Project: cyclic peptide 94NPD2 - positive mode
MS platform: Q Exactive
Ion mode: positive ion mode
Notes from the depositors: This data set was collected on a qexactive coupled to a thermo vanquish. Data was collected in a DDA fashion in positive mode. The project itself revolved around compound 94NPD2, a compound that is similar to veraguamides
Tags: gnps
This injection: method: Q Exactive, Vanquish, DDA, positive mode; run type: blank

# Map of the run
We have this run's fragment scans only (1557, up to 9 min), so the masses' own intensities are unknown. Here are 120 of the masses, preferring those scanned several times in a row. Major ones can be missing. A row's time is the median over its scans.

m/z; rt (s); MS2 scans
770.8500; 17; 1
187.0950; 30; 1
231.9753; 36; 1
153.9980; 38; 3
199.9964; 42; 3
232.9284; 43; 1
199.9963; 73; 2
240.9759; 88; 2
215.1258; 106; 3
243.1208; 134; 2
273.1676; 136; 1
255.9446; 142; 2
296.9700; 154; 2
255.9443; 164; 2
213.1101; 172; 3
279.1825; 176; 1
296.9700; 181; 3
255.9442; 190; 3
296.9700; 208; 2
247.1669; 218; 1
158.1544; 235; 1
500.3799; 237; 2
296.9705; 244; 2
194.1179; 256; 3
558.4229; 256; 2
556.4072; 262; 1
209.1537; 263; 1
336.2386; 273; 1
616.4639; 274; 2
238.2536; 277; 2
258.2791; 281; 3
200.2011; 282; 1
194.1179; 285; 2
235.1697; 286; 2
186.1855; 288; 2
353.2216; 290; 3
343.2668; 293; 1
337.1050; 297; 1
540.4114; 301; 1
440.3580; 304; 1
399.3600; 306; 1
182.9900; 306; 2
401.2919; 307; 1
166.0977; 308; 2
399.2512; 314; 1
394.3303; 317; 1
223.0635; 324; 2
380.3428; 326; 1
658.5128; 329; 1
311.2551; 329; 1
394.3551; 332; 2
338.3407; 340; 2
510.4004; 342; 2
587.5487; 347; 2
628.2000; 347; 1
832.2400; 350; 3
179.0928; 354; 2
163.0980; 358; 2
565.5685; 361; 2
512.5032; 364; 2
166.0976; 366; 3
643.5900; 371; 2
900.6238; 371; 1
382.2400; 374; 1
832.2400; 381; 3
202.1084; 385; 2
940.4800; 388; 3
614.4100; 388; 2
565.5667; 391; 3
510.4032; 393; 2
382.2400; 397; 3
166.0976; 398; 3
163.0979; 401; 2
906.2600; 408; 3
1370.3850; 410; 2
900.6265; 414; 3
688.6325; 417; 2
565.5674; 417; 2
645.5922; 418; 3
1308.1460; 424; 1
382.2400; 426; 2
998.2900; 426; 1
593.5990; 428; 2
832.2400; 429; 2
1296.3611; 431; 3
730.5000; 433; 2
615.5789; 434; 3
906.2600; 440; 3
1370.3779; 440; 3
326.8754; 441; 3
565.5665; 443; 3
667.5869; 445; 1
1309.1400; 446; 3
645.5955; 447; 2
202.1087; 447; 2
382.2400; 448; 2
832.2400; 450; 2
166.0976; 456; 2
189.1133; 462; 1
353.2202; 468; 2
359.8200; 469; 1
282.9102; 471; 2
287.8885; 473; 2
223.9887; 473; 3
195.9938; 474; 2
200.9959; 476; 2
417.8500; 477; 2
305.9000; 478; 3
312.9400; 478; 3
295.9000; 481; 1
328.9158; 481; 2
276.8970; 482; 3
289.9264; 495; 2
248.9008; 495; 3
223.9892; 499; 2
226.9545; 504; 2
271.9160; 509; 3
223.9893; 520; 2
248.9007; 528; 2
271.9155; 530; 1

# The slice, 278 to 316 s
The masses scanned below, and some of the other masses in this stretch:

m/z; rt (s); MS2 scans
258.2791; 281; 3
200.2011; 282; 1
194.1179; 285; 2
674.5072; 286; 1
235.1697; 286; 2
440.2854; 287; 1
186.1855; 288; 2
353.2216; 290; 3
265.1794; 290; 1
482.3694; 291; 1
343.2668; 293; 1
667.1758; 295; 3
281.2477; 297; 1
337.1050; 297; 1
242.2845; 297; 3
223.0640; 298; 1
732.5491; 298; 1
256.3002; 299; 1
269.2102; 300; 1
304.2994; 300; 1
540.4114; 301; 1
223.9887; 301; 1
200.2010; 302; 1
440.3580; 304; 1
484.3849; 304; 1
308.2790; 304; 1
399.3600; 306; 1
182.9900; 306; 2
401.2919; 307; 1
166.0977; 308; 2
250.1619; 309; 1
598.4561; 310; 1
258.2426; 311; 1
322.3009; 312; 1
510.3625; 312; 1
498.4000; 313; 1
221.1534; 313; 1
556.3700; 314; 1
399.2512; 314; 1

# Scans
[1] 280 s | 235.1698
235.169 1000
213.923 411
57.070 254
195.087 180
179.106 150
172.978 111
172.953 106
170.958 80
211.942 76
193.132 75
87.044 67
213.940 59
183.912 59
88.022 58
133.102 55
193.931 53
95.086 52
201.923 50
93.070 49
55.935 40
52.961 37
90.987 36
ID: Ion C15H23O2+, likely [M+H]+ of C15H22O2; structure open.

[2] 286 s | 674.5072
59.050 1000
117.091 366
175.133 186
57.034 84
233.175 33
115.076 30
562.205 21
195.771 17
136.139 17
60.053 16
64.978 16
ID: PPG (11), CC(O)COC(C)COC(C)COC(C)COC(C)COC(C)COC(C)COC(C)COC(C)COC(C)COC(C)CO; C33H68O12, [M+NH4]+. No standard was run.
Structure candidates for C33H68O12 [M+NH4]+, most likely first:
  0.94 PPG (11), CC(O)COC(C)COC(C)COC(C)COC(C)COC(C)COC(C)COC(C)COC(C)COC(C)COC(C)CO
  0.06 something else
Assigned peaks:
  57.034 C3H5O+
  59.050 C3H7O+
  117.091 C6H13O2+
  175.133 C9H19O3+

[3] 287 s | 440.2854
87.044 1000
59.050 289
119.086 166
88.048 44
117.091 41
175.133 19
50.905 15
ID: Fragments with one fitting formula: 87.044 C4H7O2+, 59.050 C3H7O+. Ranked ion formulas (unconfirmed): C20H42NO9+ 0.39. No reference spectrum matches.

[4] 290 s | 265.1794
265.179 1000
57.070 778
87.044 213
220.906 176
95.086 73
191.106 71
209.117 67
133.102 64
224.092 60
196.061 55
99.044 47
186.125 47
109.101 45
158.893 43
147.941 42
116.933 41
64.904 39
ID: Ion C16H25O3+, likely [M+H]+ of C16H24O3; structure open.
Structure candidates for C16H24O3 [M+H]+, most likely first:
  0.17 2-(3,5-ditert-butyl-4-hydroxyphenyl)acetic acid, CC(C)(C)c1cc(CC(=O)O)cc(C(C)(C)C)c1O
  0.13 Methyl 3,5-di-tert-butyl-4-hydroxybenzoate, COC(=O)c1cc(C(C)(C)C)c(O)c(C(C)(C)C)c1
  0.70 something else
Assigned peaks:
  57.070 C4H9+
  87.044 C4H7O2+
  95.086 C7H11+
  99.044 C5H7O2+
  109.101 C8H13+
  133.102 C10H13+
  191.106 C12H15O2+ (loss of C4H10O)
  209.117 C12H17O3+ (loss of C4H8)
  265.179 C16H25O3+ (precursor)

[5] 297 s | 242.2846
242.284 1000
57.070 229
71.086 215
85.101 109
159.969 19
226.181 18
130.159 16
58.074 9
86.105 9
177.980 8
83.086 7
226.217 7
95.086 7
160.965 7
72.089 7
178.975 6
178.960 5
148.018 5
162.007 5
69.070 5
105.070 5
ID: Composition C16H36N+; not identified further.
Assigned peaks:
  57.070 C4H9+
  71.086 C5H11+
  85.101 C6H13+
  130.159 C8H20N+
  242.284 C16H36N+ (precursor)

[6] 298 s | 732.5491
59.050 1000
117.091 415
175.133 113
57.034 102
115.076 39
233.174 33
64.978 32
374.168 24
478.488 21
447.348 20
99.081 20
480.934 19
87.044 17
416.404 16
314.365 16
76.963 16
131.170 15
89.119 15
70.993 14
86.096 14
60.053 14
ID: PPG (12), CC(O)COC(C)COC(C)COC(C)COC(C)COC(C)COC(C)COC(C)COC(C)COC(C)COC(C)COC(C)CO; C36H74O13, [M+NH4]+. No standard was run.
Structure candidates for C36H74O13 [M+NH4]+, most likely first:
  0.94 PPG (12), CC(O)COC(C)COC(C)COC(C)COC(C)COC(C)COC(C)COC(C)COC(C)COC(C)COC(C)COC(C)CO
  0.06 something else
Assigned peaks:
  57.034 C3H5O+
  59.050 C3H7O+
  117.091 C6H13O2+
  175.133 C9H19O3+

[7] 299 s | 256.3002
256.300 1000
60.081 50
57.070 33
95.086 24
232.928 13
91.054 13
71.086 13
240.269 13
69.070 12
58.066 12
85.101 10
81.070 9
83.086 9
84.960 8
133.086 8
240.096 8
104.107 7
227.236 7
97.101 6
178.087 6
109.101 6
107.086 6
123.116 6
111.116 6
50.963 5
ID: Composition C17H38N+; not identified further.
Assigned peaks:
  57.070 C4H9+
  58.066 C3H8N+
  60.081 C3H10N+
  69.070 C5H9+
  71.086 C5H11+
  83.086 C6H11+
  85.101 C6H13+
  97.101 C7H13+
  111.116 C8H15+
  240.269 C16H34N+ (loss of CH4)
  256.300 C17H38N+ (precursor)

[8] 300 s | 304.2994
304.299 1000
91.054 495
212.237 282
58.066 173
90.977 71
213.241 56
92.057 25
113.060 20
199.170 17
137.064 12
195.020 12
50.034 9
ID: [M]+ of C21H38N: Benzododecinium, CCCCCCCCCCCC[N+](C)(C)Cc1ccccc1, or an isomer much like it. Likely class: Benzene and substituted derivatives.
Assigned peaks:
  58.066 C3H8N+
  91.054 C7H7+
  212.237 C14H30N+ (loss of C7H8)
  304.299 C21H38N+ (precursor)

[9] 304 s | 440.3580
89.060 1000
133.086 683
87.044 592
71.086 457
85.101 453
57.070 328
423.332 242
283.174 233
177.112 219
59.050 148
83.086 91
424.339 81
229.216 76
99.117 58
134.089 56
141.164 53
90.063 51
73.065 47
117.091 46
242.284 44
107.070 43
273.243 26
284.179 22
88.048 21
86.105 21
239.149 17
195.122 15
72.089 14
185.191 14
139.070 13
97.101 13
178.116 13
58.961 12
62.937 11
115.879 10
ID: Ion C22H50NO7+, likely [M+NH4]+ of C22H46O7; structure open. Likely class: Organooxygen compounds.
Structure candidates for C22H46O7 [M+NH4]+, most likely first:
  0.44 CCCCCCCCCCOCCOCCOCCOCCOCCOCCO
  0.07 CC(C)CCCCCCCOCCOCCOCCOCCOCCOCCO
  0.49 something else
Assigned peaks:
  57.070 C4H9+
  59.050 C3H7O+
  71.086 C5H11+
  73.065 C4H9O+
  83.086 C6H11+
  85.101 C6H13+
  87.044 C4H7O2+
  89.060 C4H9O2+
  99.117 C7H15+
  107.070 C4H11O3+
  117.091 C6H13O2+
  133.086 C6H13O3+
  141.164 C10H21+
  177.112 C8H17O4+
  229.216 C14H29O2+
  242.284 C16H36N+
  283.174 C12H27O7+
  423.332 C22H47O7+ (loss of NH3)

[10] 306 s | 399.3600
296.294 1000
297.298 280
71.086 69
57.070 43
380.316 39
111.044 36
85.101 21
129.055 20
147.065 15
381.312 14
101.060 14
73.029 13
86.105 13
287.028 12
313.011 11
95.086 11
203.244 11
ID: Likely pendecamaine, CCCCCCCCCCCCCCCC(=O)NCCC[N+](C)(C)CC(=O)[O-] or a close isomer (C23H46N2O3, [M+H]+). Likely class: Carboxylic acids and derivatives.
Assigned peaks:
  57.070 C4H9+
  71.086 C5H11+
  296.294 C19H38NO+

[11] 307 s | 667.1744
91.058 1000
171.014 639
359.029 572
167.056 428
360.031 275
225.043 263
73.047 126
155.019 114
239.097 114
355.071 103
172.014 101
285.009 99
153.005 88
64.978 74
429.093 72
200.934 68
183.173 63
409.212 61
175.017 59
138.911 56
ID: Likely siloxane background ion.

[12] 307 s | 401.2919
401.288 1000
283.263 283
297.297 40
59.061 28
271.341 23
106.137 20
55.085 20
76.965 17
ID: Ion formula probably C20H42NaO6+. Another ion of the same compound would help confirm this.
Assigned peaks:
  283.263 C18H35O2+
  401.288 C20H42NaO6+ (precursor)

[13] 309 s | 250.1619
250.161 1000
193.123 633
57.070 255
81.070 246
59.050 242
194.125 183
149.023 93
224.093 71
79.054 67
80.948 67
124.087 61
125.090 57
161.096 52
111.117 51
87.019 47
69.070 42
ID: Fragments with one fitting formula: 111.117 C8H15+, 81.070 C6H9+, 79.054 C6H7+, 69.070 C5H9+, 57.070 C4H9+. No formula scored well. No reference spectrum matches.

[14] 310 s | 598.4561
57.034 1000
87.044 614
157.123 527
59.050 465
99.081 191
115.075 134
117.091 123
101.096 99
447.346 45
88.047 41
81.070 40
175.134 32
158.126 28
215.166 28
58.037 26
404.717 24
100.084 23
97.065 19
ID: Ion formula probably C30H64NO10+.
Structure candidates for C30H60O10 [M+NH4]+, most likely first:
  0.11 C=CCOCC(C)OCC(C)OCC(C)OCC(C)OCC(C)OCC(C)OCC(C)OCC(C)OCC(C)O (in silico)
  0.89 something else
Assigned peaks:
  57.034 C3H5O+
  59.050 C3H7O+
  87.044 C4H7O2+
  99.081 C6H11O+
  101.096 C6H13O+
  115.075 C6H11O2+
  117.091 C6H13O2+
  157.123 C9H17O2+

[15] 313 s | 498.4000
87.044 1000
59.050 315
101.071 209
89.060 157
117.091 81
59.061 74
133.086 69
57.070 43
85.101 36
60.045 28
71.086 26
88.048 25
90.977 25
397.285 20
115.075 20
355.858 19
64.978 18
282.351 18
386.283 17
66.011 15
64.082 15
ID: Ion C25H56NO8+, likely [M+NH4]+ of C25H52O8; structure open. This scan alone may not settle the call.
Structure candidates for C25H52O8 [M+NH4]+, most likely first:
  0.29 CCCCOCC(C)OCC(C)OCC(C)OCC(C)OCC(C)OCC(C)OCC(C)O
  0.06 CCCCOC(C)COC(C)COC(C)COC(C)COC(C)COC(C)COC(C)CO
  0.04 CCC(C)OCC(C)OCC(C)OCC(C)OCC(C)OCC(C)OCC(C)OCC(C)O
  0.03 CC(C)COC(C)COC(C)COC(C)COC(C)COC(C)COC(C)COC(C)CO
  0.58 something else
Assigned peaks:
  57.070 C4H9+
  59.050 C3H7O+
  87.044 C4H7O2+
  89.060 C4H9O2+
  117.091 C6H13O2+
  133.086 C6H13O3+

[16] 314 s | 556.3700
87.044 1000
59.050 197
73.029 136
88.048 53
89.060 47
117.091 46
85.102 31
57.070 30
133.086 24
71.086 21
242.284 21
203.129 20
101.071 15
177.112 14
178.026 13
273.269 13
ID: Ion formula probably C26H54NO11+. The call may need more than this one scan.
Structure candidates for C26H50O11 [M+NH4]+, most likely first:
  0.29 CCCCCCCCCC(=O)OCCOCCOCCOCCOCCOCCOCCOCC(=O)O
  0.71 something else
Assigned peaks:
  59.050 C3H7O+
  73.029 C3H5O2+
  87.044 C4H7O2+
  89.060 C4H9O2+
  117.091 C6H13O2+

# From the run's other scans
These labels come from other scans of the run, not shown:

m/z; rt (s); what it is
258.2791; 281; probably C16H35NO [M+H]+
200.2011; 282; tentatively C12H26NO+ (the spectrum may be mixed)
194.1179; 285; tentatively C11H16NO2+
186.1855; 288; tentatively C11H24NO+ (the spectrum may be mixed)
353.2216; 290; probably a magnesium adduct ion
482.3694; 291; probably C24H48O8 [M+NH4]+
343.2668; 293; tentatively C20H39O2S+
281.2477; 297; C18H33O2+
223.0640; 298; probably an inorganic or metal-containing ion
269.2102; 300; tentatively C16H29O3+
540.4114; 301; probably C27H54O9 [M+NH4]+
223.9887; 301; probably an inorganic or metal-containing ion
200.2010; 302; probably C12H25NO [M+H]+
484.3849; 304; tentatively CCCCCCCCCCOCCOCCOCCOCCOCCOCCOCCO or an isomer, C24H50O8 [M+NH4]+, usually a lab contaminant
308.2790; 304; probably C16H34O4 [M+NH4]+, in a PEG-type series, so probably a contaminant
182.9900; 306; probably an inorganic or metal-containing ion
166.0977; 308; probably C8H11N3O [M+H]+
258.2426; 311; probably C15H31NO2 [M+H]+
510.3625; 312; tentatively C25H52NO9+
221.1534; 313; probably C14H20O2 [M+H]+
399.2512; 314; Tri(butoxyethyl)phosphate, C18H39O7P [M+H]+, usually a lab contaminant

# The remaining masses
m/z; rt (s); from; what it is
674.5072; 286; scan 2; PPG (11), C33H68O12 [M+NH4]+, usually a lab contaminant
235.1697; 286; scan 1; probably C15H22O2 [M+H]+
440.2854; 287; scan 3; unassigned
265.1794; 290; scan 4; probably C16H24O3 [M+H]+
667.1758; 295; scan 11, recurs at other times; probably a siloxane background ion (perhaps background, or a peak's tail)
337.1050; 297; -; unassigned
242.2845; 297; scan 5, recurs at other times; C16H36N+ (perhaps background, or a peak's tail)
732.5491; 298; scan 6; PPG (12), C36H74O13 [M+NH4]+, usually a lab contaminant
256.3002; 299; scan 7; C17H38N+
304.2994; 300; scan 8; Benzododecinium or an isomer, C21H38N [M]+, usually a lab contaminant
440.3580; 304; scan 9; probably C22H46O7 [M+NH4]+, in a PEG-type series, so probably a contaminant
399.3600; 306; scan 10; likely pendecamaine or an isomer, C23H46N2O3 [M+H]+, usually a lab contaminant
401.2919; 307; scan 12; tentatively C20H42NaO6+
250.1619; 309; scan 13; unassigned
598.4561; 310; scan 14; tentatively C30H64NO10+
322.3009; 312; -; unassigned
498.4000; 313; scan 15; probably C25H52O8 [M+NH4]+
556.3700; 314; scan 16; tentatively C26H54NO11+